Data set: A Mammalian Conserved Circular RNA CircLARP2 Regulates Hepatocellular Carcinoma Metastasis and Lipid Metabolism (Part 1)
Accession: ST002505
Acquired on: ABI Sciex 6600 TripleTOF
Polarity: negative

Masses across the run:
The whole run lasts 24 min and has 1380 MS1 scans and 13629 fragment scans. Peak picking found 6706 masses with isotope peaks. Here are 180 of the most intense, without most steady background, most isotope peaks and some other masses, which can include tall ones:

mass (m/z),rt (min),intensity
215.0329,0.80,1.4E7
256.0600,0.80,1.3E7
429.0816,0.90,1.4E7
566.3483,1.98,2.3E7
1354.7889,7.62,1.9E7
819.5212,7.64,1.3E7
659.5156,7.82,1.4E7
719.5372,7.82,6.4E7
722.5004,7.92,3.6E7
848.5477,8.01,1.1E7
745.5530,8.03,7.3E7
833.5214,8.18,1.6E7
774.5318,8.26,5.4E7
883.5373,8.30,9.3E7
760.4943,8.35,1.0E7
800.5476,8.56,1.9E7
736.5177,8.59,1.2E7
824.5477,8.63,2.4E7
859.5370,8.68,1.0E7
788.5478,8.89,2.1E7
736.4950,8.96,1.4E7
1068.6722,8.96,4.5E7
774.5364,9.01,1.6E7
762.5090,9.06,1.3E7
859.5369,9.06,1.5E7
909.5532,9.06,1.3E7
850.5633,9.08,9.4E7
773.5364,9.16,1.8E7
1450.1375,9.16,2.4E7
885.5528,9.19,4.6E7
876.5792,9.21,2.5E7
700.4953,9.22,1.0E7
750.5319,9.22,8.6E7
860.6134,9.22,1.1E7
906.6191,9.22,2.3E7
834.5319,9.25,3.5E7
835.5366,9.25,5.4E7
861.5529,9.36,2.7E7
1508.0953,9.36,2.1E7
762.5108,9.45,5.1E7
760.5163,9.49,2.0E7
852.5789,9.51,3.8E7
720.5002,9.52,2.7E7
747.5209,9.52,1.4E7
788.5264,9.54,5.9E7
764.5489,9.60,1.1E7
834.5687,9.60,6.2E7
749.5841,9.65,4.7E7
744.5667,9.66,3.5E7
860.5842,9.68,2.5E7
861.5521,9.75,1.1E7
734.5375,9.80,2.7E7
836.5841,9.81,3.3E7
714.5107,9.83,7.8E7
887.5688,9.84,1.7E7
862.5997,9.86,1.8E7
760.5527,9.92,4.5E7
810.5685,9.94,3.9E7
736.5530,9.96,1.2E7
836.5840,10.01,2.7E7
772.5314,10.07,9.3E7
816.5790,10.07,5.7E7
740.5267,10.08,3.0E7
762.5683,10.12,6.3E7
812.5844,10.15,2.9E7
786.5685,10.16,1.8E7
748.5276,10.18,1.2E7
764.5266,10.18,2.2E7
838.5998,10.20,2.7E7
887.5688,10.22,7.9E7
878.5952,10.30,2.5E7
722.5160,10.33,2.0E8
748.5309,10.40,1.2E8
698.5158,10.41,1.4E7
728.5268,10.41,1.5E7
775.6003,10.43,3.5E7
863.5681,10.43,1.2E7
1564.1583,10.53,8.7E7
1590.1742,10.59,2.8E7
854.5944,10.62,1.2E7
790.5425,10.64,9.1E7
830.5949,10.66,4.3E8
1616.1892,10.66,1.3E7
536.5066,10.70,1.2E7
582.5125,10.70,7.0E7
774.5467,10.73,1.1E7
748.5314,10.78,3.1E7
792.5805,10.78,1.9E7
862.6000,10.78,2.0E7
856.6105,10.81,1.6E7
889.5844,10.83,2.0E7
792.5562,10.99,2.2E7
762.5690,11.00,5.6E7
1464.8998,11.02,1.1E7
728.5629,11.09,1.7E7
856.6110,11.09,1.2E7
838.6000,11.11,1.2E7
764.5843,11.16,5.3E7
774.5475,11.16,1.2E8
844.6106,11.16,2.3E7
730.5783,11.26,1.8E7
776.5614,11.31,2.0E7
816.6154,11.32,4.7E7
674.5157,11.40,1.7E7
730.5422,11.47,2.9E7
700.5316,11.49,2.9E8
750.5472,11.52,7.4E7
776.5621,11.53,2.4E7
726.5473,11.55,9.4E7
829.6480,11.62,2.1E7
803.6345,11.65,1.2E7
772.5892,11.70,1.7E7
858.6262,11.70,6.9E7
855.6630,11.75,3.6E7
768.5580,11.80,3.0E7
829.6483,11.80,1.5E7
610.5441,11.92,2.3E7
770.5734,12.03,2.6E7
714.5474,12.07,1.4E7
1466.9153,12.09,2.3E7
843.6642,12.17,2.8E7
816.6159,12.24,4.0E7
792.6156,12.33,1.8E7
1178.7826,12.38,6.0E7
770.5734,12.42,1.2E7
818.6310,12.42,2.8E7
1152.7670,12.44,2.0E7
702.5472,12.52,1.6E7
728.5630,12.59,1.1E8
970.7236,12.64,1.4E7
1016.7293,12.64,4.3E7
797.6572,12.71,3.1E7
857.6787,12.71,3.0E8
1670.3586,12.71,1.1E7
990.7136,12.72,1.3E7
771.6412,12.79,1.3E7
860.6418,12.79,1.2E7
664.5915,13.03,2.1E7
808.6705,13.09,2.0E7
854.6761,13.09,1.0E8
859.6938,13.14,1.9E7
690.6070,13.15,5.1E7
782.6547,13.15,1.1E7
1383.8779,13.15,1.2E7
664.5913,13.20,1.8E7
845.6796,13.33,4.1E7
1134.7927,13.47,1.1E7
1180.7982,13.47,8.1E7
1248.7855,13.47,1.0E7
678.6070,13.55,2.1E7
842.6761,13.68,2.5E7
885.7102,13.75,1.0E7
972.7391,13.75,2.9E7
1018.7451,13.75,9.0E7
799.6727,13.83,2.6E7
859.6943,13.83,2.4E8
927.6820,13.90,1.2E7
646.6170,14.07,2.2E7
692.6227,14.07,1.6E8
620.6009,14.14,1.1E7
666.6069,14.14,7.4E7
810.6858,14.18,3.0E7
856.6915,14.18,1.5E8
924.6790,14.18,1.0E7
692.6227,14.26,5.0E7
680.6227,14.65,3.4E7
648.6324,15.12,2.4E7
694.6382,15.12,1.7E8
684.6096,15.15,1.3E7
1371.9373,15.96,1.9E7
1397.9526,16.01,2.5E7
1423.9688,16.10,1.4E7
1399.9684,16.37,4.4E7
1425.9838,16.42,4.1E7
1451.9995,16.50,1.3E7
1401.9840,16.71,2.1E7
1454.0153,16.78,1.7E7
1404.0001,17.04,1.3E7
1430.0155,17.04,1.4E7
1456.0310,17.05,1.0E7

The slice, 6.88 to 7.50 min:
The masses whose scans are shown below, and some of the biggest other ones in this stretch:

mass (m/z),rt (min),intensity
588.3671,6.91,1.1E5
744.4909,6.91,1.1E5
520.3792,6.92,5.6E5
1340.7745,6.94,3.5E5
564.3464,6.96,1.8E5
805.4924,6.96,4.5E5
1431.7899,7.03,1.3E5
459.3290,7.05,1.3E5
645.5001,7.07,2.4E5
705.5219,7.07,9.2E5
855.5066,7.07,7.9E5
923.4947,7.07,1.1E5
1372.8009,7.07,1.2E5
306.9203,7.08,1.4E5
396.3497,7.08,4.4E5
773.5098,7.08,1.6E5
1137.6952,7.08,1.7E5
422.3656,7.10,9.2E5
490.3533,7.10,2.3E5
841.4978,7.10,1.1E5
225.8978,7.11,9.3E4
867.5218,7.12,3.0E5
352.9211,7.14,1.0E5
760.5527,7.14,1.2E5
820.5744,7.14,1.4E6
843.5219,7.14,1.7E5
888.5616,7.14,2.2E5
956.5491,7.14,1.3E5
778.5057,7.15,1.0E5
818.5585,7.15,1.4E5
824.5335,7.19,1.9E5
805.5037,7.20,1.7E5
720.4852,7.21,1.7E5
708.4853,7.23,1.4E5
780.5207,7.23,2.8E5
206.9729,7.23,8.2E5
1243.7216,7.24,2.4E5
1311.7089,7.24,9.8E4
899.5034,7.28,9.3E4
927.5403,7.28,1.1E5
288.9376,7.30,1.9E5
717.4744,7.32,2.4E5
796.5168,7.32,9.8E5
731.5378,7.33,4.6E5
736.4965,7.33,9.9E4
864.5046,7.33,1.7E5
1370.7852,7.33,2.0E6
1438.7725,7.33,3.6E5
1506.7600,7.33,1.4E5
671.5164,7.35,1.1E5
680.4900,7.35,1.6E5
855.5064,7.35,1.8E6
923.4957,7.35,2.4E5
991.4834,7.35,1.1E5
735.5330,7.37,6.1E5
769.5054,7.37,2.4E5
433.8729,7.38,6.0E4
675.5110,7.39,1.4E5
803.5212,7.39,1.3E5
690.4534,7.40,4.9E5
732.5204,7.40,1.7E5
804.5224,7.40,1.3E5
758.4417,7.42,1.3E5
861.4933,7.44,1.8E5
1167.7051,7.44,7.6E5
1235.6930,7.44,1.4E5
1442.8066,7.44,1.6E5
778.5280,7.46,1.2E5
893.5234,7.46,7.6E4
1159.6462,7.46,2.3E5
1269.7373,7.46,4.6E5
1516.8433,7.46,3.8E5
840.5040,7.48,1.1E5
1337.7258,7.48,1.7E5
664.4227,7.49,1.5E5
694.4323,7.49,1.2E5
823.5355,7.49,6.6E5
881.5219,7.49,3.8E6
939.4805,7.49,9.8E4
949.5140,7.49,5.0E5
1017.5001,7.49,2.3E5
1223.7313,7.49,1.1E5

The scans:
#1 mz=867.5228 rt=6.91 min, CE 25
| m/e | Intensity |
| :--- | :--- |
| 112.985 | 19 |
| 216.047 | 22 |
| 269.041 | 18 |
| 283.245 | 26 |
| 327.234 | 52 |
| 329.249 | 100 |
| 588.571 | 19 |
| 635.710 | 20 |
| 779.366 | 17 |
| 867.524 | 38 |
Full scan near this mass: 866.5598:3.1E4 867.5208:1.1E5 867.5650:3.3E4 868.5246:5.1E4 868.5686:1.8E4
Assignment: Ion formula probably C50H76O10P-.
Peak assignments: m/z 283.245 C21H31- | m/z 327.234 C22H31O2- | m/z 329.249 C22H33O2- | m/z 867.524 precursor

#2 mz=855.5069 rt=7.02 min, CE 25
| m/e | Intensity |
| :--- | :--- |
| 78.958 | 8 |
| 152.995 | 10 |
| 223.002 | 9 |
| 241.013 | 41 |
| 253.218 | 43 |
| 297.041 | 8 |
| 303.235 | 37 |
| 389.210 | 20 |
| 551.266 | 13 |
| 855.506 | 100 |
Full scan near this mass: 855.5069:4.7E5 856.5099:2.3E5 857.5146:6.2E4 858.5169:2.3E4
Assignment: The fragments point to phosphatidylinositol: PI 16:1_20:4, C45H77O13P, [M-H]-.
Peak assignments: m/z 223.002 C6H8O7P- | m/z 241.013 C6H10O8P- | m/z 253.218 C16H29O2- | m/z 297.041 C16H9O6- | m/z 303.235 C20H31O2- | m/z 389.210 C19H34O6P- | m/z 551.266 C25H44O11P- | m/z 855.506 precursor

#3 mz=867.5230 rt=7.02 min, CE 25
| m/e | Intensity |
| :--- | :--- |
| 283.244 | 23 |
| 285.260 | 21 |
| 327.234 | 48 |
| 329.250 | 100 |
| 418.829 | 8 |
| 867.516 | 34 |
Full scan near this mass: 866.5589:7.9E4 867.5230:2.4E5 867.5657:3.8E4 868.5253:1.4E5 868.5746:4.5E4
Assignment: Likely formula C50H77O10P ([M-H]-, ion C50H76O10P-). Estimated probability 1.00. Class: Glycerophospholipids.
Peak assignments: m/z 283.244 C21H31- | m/z 285.260 C21H33- | m/z 327.234 C22H31O2- | m/z 329.250 C22H33O2- | m/z 867.516 precursor

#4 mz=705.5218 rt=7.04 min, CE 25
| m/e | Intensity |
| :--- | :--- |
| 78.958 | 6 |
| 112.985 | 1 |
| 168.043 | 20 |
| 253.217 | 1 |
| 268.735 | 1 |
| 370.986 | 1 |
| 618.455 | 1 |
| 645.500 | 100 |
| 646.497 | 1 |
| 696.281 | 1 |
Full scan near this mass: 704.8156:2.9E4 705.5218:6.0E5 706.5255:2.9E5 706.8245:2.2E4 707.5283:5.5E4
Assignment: SM 31:1;O2, C36H73N2O6P, [M+HCOO]-; sphingomyelin by its class-specific fragments.
Peak assignments: m/z 168.043 C4H11NO4P- | m/z 645.500 C35H70N2O6P- loss of C2H4O2

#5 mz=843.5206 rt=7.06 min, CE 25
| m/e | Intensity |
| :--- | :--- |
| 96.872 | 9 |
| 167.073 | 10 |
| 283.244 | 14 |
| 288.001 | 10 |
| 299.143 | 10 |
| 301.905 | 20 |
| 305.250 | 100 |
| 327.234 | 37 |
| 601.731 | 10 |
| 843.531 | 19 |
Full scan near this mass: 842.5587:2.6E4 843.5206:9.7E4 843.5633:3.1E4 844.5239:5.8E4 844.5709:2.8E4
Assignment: Composition C48H76O10P-; not identified further. Estimated probability 1.00. Class: Glycerophospholipids.
Peak assignments: m/z 167.073 C9H11O3- | m/z 283.244 C21H31- | m/z 299.143 C15H24O4P- | m/z 305.250 C20H33O2- | m/z 327.234 C22H31O2- | m/z 843.531 precursor

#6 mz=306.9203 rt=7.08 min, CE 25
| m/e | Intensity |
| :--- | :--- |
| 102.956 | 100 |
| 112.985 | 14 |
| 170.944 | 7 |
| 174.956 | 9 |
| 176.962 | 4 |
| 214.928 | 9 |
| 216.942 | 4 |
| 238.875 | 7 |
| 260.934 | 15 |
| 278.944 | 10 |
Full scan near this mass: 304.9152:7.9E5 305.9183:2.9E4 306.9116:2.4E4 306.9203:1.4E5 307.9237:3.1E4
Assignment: Reads as inorganic or metal-containing ion. Estimated probability 0.80.

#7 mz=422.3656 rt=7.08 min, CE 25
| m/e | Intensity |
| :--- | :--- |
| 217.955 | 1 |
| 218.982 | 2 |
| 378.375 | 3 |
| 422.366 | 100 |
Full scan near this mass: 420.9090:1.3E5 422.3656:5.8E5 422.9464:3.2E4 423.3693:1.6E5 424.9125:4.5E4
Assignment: Composition C26H48NO3-; not identified further. Estimated probability 0.95.
Peak assignments: m/z 378.375 C25H48NO- loss of CO2 | m/z 422.366 precursor

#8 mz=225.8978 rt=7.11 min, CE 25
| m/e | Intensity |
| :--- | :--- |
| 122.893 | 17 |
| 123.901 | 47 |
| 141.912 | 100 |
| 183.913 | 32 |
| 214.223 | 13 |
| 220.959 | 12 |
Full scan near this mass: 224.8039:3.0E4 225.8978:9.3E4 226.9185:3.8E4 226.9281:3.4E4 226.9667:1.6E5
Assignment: Reads as inorganic or metal-containing ion. Estimated probability 0.80.

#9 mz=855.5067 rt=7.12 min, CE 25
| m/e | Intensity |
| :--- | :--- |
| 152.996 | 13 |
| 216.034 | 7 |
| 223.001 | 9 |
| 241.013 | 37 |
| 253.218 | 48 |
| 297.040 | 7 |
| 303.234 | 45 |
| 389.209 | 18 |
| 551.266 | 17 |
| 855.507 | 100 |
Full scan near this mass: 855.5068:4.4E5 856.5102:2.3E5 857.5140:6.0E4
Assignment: The fragments point to phosphatidylinositol: PI 16:1_20:4, C45H77O13P, [M-H]-. Double-bond positions are not determined.
Peak assignments: m/z 152.996 C3H6O5P- | m/z 223.001 C6H8O7P- | m/z 241.013 C6H10O8P- | m/z 253.218 C16H29O2- | m/z 297.040 C9H14O9P- | m/z 303.234 C20H31O2- | m/z 551.266 C25H44O11P- | m/z 855.507 precursor

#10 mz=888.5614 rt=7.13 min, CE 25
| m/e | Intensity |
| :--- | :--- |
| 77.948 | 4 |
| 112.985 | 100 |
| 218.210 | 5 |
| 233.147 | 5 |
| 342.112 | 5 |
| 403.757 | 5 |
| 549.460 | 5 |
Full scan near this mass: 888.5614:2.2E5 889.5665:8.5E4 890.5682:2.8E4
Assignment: Ion formula probably C44H84NNaO13P-. Another ion of the same compound would help confirm this. Estimated probability 0.64.
Peak assignments: m/z 112.985 C2H2NaO4-

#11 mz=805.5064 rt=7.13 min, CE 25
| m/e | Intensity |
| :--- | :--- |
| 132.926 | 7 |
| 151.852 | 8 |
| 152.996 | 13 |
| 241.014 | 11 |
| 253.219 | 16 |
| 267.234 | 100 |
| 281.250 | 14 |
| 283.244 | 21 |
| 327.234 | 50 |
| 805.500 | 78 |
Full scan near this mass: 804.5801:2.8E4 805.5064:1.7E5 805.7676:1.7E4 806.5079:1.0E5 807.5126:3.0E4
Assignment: The fragments point to phosphatidylglycerol (or its isomer BMP): PG 17:1_22:6, C45H75O10P, [M-H]-.
Peak assignments: m/z 152.996 C3H6O5P- | m/z 241.014 C6H10O8P- | m/z 253.219 C16H29O2- | m/z 267.234 C17H31O2- | m/z 281.250 C18H33O2- | m/z 283.244 C21H31- | m/z 327.234 C22H31O2- | m/z 805.500 precursor

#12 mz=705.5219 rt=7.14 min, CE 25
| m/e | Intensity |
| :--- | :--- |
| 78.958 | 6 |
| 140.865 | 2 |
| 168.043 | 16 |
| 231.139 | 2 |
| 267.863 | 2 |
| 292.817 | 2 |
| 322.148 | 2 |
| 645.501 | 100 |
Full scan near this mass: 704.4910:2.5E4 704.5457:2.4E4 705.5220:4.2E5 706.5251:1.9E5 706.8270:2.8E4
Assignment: [M+HCOO]- of SM 31:1;O2, C36H73N2O6P (rule-based lipid annotation).
Peak assignments: m/z 168.043 C4H11NO4P- | m/z 645.501 C35H70N2O6P- loss of C2H4O2

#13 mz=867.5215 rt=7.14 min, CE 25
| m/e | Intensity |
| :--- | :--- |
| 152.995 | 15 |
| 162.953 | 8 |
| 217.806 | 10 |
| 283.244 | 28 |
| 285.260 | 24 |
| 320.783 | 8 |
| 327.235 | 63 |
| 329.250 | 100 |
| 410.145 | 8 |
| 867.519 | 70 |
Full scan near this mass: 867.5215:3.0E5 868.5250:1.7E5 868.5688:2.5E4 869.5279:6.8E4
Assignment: Likely formula C50H77O10P ([M-H]-, ion C50H76O10P-). Estimated probability 0.97.
Peak assignments: m/z 283.244 C21H31- | m/z 285.260 C21H33- | m/z 327.235 C22H31O2- | m/z 329.250 C22H33O2- | m/z 867.519 precursor

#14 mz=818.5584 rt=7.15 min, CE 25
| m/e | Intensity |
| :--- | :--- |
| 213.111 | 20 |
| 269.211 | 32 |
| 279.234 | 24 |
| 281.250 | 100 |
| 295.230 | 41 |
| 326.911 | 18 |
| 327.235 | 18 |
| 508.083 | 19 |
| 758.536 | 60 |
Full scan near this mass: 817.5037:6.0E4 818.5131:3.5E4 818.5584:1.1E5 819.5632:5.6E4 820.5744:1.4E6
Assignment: Lipid PC 34:2;O (C42H80NO9P, [M+HCOO]-); chains and positions are not fixed. Estimated probability 0.94.
Peak assignments: m/z 279.234 C18H31O2- | m/z 281.250 C18H33O2- | m/z 295.230 C18H31O3- | m/z 327.235 C22H31O2- | m/z 758.536 C41H77NO9P- loss of C2H4O2

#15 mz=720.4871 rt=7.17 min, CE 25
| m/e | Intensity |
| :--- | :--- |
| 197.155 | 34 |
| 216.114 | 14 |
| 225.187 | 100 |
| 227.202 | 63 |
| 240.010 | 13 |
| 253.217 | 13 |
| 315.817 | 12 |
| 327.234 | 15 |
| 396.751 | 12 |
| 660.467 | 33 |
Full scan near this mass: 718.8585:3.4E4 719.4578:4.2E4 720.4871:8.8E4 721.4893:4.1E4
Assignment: [M+HCOO]- of PC 14:0_14:1, C36H70NO8P (rule-based lipid annotation).
Peak assignments: m/z 197.155 C12H21O2- | m/z 225.187 C14H25O2- | m/z 227.202 C14H27O2- | m/z 253.217 C16H29O2- | m/z 327.234 C22H31O2-

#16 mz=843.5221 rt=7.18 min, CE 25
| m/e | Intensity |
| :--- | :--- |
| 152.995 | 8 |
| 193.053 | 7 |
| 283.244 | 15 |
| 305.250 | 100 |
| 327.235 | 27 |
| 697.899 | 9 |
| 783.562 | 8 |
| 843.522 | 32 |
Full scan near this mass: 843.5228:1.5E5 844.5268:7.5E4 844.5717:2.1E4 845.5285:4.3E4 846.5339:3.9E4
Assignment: The fragments point to phosphatidylglycerol (or its isomer BMP): PG 20:3_22:6, C48H77O10P, [M-H]-. Chain lengths come from the fragments; sn-positions and double-bond positions are open.
Peak assignments: m/z 283.244 C21H31- | m/z 305.250 C20H33O2- | m/z 327.235 C22H31O2- | m/z 843.522 precursor

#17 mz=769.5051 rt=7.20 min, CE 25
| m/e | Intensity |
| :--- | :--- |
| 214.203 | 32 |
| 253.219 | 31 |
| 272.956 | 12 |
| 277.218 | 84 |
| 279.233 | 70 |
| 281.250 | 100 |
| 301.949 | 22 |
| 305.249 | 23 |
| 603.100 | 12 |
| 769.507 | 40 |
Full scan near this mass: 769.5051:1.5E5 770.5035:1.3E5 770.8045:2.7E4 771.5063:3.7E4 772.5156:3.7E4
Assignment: Likely formula C42H75O10P ([M-H]-, ion C42H74O10P-). Estimated probability 0.95.
Peak assignments: m/z 253.219 C16H29O2- | m/z 277.218 C18H29O2- | m/z 279.233 C18H31O2- | m/z 281.250 C18H33O2- | m/z 305.249 C20H33O2- | m/z 769.507 precursor

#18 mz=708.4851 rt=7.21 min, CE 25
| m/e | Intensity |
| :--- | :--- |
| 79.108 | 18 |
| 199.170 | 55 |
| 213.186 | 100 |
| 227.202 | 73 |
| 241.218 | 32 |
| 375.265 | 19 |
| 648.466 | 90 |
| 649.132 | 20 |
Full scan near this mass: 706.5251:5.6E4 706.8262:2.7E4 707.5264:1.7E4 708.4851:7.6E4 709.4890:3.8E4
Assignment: [M+HCOO]- of PC 27:0, C35H70NO8P (rule-based lipid annotation). Only the total of carbons and double bonds is known.
Peak assignments: m/z 213.186 C13H25O2- | m/z 227.202 C14H27O2- | m/z 241.218 C15H29O2-

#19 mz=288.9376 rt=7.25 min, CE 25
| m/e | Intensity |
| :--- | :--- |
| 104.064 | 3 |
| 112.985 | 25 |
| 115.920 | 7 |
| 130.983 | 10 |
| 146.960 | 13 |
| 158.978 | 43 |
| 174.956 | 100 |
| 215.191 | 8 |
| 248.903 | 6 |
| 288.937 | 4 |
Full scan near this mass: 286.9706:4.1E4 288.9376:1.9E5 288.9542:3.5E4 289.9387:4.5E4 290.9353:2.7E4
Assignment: Reads as inorganic or metal-containing ion. Estimated probability 0.80.

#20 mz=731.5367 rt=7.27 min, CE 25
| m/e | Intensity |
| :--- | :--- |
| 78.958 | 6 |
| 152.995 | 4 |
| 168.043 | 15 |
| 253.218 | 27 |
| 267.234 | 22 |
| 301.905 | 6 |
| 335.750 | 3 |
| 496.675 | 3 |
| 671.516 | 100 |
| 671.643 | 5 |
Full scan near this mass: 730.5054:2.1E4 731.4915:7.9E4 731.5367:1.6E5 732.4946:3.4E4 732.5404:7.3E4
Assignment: Lipid: SM 33:2;O2 (C38H75N2O6P, [M+HCOO]-). Sum composition; the individual chains are not resolved.
Peak assignments: m/z 78.958 O3P- | m/z 168.043 C4H11NO4P- | m/z 253.218 C16H29O2- | m/z 267.234 C17H31O2- | m/z 671.516 C37H72N2O6P- loss of C2H4O2

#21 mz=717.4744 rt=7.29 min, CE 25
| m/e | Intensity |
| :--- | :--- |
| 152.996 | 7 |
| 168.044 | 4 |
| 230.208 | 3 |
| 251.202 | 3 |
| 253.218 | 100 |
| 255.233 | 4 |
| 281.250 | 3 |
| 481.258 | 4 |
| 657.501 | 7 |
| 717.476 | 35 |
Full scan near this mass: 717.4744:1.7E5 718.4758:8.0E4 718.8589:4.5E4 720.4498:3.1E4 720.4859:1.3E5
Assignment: PG 16:1_16:1, C38H71O10P, [M-H]-; phosphatidylglycerol (or its isomer BMP) by its class-specific fragments.
Peak assignments: m/z 152.996 C3H6O5P- | m/z 253.218 C16H29O2- | m/z 255.233 C16H31O2- | m/z 717.476 precursor

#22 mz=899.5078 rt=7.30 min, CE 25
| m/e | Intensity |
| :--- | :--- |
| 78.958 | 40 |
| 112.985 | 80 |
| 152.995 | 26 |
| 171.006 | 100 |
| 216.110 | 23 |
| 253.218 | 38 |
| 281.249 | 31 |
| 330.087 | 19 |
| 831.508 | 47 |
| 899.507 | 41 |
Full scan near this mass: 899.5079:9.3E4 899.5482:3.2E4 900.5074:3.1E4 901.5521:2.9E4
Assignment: Ion formula probably C43H81O15P2-.

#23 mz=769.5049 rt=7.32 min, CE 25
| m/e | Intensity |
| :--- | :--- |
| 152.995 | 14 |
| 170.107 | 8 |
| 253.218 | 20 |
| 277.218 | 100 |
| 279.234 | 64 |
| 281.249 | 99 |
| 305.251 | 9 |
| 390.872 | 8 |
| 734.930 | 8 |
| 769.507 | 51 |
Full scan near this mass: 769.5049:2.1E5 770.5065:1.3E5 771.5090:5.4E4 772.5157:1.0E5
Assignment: Level 3: PG 36:4 | C42H75O10P | [M-H]-. Sum composition; the individual chains are not resolved.
Peak assignments: m/z 253.218 C16H29O2- | m/z 277.218 C18H29O2- | m/z 279.234 C18H31O2- | m/z 281.249 C18H33O2- | m/z 769.507 precursor

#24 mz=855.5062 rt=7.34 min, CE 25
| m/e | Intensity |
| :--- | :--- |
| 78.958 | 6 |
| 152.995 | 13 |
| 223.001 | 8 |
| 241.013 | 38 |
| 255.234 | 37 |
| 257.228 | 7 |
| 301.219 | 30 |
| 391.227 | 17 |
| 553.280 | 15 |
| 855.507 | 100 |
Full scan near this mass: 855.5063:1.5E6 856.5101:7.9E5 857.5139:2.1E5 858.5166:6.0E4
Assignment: phosphatidylinositol; PI 16:0_20:5; C45H77O13P; [M-H]-.
Peak assignments: m/z 152.995 C3H6O5P- | m/z 223.001 C6H8O7P- | m/z 241.013 C6H10O8P- | m/z 255.234 C16H31O2- | m/z 257.228 C19H29- | m/z 301.219 C20H29O2- | m/z 391.227 C19H36O6P- | m/z 553.280 C25H46O11P- | m/z 855.507 precursor

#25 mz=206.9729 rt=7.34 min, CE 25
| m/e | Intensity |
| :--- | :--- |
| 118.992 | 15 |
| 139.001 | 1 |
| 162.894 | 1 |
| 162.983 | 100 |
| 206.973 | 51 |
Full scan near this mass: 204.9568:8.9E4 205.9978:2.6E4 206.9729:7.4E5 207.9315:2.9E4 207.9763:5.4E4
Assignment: Reads as inorganic or metal-containing ion. Estimated probability 0.80.

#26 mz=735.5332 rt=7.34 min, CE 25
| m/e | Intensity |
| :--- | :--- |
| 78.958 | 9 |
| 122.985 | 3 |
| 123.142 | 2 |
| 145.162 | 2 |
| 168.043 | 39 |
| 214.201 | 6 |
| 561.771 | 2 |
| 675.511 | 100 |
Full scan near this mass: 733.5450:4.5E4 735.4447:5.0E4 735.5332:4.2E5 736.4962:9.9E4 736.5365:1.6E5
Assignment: Likely formula C37H75N2O7P ([M+HCOO]-, ion C38H76N2O9P-). Estimated probability 0.72.
Peak assignments: m/z 168.043 C4H11NO4P- | m/z 675.511 C36H72N2O7P- loss of C2H4O2

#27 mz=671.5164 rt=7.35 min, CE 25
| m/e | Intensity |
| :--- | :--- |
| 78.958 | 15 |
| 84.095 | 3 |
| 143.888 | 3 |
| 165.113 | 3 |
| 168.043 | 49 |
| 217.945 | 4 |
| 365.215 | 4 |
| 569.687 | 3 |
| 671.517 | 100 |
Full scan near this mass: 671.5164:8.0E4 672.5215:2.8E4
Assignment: Likely formula C37H73N2O6P ([M-H]-, ion C37H72N2O6P-). Estimated probability 0.77.
Peak assignments: m/z 168.043 C4H11NO4P- | m/z 671.517 precursor

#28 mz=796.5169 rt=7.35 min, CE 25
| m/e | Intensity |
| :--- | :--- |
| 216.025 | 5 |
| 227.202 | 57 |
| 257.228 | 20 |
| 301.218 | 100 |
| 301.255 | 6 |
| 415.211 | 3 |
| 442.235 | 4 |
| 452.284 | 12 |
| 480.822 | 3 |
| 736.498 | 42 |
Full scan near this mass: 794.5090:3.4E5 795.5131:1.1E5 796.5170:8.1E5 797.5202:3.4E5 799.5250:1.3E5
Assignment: [M+HCOO]- of PC 14:0_20:5, C42H74NO8P (rule-based lipid annotation). Chain lengths come from the fragments; sn-positions and double-bond positions are open.
Peak assignments: m/z 227.202 C14H27O2- | m/z 257.228 C19H29- | m/z 301.218 C20H29O2- | m/z 301.255 C21H33O-

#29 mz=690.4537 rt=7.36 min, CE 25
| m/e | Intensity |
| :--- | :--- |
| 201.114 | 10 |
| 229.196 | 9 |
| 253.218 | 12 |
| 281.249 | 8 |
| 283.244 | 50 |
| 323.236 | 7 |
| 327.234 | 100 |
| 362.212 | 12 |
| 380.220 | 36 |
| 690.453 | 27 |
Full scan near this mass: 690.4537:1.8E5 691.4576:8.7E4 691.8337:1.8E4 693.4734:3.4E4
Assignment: A weak lead: PE O-34:7, C39H66NO7P, [M-H]-. Estimated probability 0.59.
Peak assignments: m/z 201.114 C10H17O4- | m/z 229.196 C17H25- | m/z 253.218 C16H29O2- | m/z 281.249 C18H33O2- | m/z 283.244 C21H31- | m/z 323.236 C16H36O4P- | m/z 327.234 C22H31O2- | m/z 362.212 C17H33NO5P- | m/z 690.453 precursor

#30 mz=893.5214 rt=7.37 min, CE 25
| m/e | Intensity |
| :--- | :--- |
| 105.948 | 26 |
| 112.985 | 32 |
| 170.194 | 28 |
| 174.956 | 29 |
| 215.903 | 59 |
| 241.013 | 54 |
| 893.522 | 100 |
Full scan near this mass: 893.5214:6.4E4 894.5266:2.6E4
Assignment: Ion formula probably C48H78O13P-. Much of the strong signal is not assigned to this ion.

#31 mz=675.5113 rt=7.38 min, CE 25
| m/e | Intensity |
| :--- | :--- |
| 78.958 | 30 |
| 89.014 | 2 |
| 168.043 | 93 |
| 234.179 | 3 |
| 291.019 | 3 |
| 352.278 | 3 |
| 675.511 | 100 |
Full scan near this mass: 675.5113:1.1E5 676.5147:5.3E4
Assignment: Elutes with scan 26, which has this ion among its fragments, so it may be a piece formed before the scan. Going by this scan only: A weak lead: SM 31:1;O3, C36H73N2O7P, [M-H]-. Estimated probability 0.57.
Peak assignments: m/z 168.043 C4H11NO4P- | m/z 675.511 precursor

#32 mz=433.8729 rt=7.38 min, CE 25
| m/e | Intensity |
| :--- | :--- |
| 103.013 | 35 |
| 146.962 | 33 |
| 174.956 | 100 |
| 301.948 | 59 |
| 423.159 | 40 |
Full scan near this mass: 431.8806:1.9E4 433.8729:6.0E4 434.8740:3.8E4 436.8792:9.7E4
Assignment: Reads as inorganic or metal-containing ion. Estimated probability 0.65.

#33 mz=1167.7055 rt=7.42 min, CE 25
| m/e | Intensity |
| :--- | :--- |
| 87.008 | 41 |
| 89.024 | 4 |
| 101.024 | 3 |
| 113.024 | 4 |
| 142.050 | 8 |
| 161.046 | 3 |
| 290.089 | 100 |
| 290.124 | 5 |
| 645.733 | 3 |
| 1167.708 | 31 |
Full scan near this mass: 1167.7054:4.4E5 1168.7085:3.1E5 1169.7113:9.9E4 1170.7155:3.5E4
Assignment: Ion formula probably C57H103N2O22-. Estimated probability 0.70.
Peak assignments: m/z 142.050 C6H8NO3- | m/z 290.089 C11H16NO8- | m/z 1167.708 precursor

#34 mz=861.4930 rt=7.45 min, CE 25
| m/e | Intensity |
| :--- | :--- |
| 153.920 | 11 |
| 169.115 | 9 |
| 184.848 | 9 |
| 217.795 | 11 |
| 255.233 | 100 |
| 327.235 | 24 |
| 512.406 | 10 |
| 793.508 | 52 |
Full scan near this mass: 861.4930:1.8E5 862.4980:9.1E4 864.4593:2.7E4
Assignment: Ion formula probably C45H75NaO12P-.
Peak assignments: m/z 255.233 C16H31O2- | m/z 327.235 C22H31O2-

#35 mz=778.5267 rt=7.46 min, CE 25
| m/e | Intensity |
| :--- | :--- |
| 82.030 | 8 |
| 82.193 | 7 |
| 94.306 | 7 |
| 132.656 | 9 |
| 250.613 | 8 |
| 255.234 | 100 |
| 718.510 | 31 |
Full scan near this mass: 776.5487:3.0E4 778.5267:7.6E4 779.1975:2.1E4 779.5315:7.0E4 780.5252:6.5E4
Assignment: Ion formula probably C40H77NO11P-. This scan alone may not settle the call. Estimated probability 0.80.
Peak assignments: m/z 82.030 C4H4NO- | m/z 255.234 C16H31O2-

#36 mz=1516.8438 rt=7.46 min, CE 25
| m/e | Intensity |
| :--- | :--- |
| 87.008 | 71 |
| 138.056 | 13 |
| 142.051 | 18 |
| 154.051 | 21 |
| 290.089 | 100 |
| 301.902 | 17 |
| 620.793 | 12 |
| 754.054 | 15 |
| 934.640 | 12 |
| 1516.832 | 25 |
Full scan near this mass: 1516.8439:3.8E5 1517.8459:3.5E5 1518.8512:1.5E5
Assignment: Ion formula probably C71H126N3O31-. Estimated probability 0.72.
Peak assignments: m/z 138.056 C7H8NO2- | m/z 142.051 C6H8NO3- | m/z 154.051 C7H8NO3- | m/z 290.089 C11H16NO8- | m/z 1516.832 precursor

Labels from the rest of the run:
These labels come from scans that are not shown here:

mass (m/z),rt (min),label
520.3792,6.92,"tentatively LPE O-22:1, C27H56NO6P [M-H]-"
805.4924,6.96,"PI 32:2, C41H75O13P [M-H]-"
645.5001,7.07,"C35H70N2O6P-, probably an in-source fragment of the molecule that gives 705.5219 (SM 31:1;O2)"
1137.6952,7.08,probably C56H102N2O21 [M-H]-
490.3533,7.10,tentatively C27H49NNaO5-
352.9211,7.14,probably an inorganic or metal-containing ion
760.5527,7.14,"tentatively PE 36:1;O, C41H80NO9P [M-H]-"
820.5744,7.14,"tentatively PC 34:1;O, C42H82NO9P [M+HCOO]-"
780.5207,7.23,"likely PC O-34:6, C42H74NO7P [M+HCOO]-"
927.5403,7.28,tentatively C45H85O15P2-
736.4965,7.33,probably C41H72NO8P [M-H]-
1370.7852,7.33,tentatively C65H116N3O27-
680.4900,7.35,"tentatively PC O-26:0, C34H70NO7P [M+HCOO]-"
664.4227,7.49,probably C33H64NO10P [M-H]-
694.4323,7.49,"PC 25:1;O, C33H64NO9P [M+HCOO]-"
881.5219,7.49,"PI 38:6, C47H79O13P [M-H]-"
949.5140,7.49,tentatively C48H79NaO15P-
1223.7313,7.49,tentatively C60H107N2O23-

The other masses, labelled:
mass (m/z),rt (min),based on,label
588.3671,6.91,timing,probably [M-H+HCOONa]- of the molecule that gives 520.3792 (tentatively LPE O-22:1)
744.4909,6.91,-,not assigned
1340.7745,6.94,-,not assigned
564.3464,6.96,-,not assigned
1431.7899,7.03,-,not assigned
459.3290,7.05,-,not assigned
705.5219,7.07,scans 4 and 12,"SM 31:1;O2, C36H73N2O6P [M+HCOO]-"
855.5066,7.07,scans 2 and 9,"PI 16:1_20:4, C45H77O13P [M-H]-"
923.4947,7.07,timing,probably [M-H+HCOONa]- of the molecule that gives 855.5066 (PI 16:1_20:4)
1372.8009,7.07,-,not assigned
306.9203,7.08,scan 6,probably an inorganic or metal-containing ion
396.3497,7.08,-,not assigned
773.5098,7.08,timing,probably [M+HCOO+HCOONa]- of the molecule that gives 705.5219 (SM 31:1;O2)
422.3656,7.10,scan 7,C26H48NO3-
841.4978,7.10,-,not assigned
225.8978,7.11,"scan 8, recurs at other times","probably an inorganic or metal-containing ion (perhaps background, or a peak's tail)"
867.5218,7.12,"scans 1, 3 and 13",probably C50H77O10P [M-H]-
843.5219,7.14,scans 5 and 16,"PG 20:3_22:6 or its isomer BMP, C48H77O10P [M-H]-"
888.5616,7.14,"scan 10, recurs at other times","tentatively C44H84NNaO13P- (perhaps background, or a peak's tail)"
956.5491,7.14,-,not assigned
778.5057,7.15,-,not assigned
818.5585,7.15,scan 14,"PC 34:2;O, C42H80NO9P [M+HCOO]-"
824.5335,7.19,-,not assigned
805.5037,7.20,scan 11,"PG 17:1_22:6 or its isomer BMP, C45H75O10P [M-H]-"
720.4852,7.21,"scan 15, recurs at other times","PC 14:0_14:1, C36H70NO8P [M+HCOO]- (perhaps background, or a peak's tail)"
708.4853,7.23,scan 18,"PC 27:0, C35H70NO8P [M+HCOO]-"
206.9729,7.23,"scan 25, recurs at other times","probably an inorganic or metal-containing ion (perhaps background, or a peak's tail)"
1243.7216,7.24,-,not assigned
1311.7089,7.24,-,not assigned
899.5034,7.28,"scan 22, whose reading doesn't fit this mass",not assigned
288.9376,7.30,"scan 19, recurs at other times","probably an inorganic or metal-containing ion (perhaps background, or a peak's tail)"
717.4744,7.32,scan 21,"PG 16:1_16:1 or its isomer BMP, C38H71O10P [M-H]-"
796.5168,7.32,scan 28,"PC 14:0_20:5, C42H74NO8P [M+HCOO]-"
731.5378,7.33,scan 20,"SM 33:2;O2, C38H75N2O6P [M+HCOO]-"
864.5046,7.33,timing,probably [M+HCOO+HCOONa]- of the molecule that gives 796.5168 (PC 14:0_20:5)
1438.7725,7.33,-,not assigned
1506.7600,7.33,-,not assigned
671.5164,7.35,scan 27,probably C37H73N2O6P [M-H]-
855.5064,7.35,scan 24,"PI 16:0_20:5, C45H77O13P [M-H]-"
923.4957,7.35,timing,probably [M-H+HCOONa]- of the molecule that gives 855.5064 (PI 16:0_20:5)
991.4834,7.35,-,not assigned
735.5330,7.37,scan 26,probably C37H75N2O7P [M+HCOO]-
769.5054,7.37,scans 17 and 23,"PG 36:4 or its isomer BMP, C42H75O10P [M-H]-"
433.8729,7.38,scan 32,probably an inorganic or metal-containing ion
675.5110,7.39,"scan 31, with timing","tentatively SM 31:1;O3, C36H73N2O7P [M-H]-, though it may just be an in-source fragment of the molecule that gives 735.5330 (C37H75N2O7P)"
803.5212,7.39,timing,probably [M+HCOO+HCOONa]- of the molecule that gives 735.5330 (C37H75N2O7P)
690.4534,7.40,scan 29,"tentatively PE O-34:7, C39H66NO7P [M-H]-"
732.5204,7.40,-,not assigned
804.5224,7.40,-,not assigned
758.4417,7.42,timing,probably [M-H+HCOONa]- of the molecule that gives 690.4534 (tentatively PE O-34:7)
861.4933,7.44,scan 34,tentatively C45H75NaO12P-
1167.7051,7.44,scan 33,tentatively C57H103N2O22-
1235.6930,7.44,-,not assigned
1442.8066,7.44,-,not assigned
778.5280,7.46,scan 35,tentatively C40H77NO11P-
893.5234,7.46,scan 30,tentatively C48H78O13P- (the spectrum may be mixed)
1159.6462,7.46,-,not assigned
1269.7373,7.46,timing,probably [M+HCOO]- of the molecule that gives 1223.7313 (tentatively C60H108N2O23)
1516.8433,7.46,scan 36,tentatively C71H126N3O31-
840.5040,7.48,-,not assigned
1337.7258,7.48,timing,probably [M+CF3COO]- of the molecule that gives 1223.7313 (tentatively C60H108N2O23)
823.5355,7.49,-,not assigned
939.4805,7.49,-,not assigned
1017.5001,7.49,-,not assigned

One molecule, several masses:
- At 6.92 min, 2 masses probably come from one molecule, tentatively LPE O-22:1 (C27H56NO6P): 520.3792 [M-H]- and 588.3671 [M-H+HCOONa]-.
- At 7.07 min, 3 masses probably come from one molecule, SM 31:1;O2 (C36H73N2O6P): 705.5219 [M+HCOO]-, 773.5098 [M+HCOO+HCOONa]- and 645.5001 fragment.
- At 7.07 min, 2 masses probably come from one molecule, PI 16:1_20:4 (C45H77O13P): 855.5066 [M-H]- and 923.4947 [M-H+HCOONa]-.
- At 7.32 min, 2 masses probably come from one molecule, PC 14:0_20:5 (C42H74NO8P): 796.5168 [M+HCOO]- and 864.5046 [M+HCOO+HCOONa]-.
- At 7.35 min, 2 masses probably come from one molecule, PI 16:0_20:5 (C45H77O13P): 855.5064 [M-H]- and 923.4957 [M-H+HCOONa]-.
- At 7.37 min, 2 masses probably come from one molecule, C37H75N2O7P: 735.5330 [M+HCOO]- and 803.5212 [M+HCOO+HCOONa]-.
- At 7.40 min, 2 masses probably come from one molecule, tentatively PE O-34:7 (C39H66NO7P): 690.4534 [M-H]- and 758.4417 [M-H+HCOONa]-.
- At 7.49 min, 3 masses probably come from one molecule, C60H108N2O23: 1223.7313 [M-H]-, 1269.7373 [M+HCOO]- and 1337.7258 [M+CF3COO]-.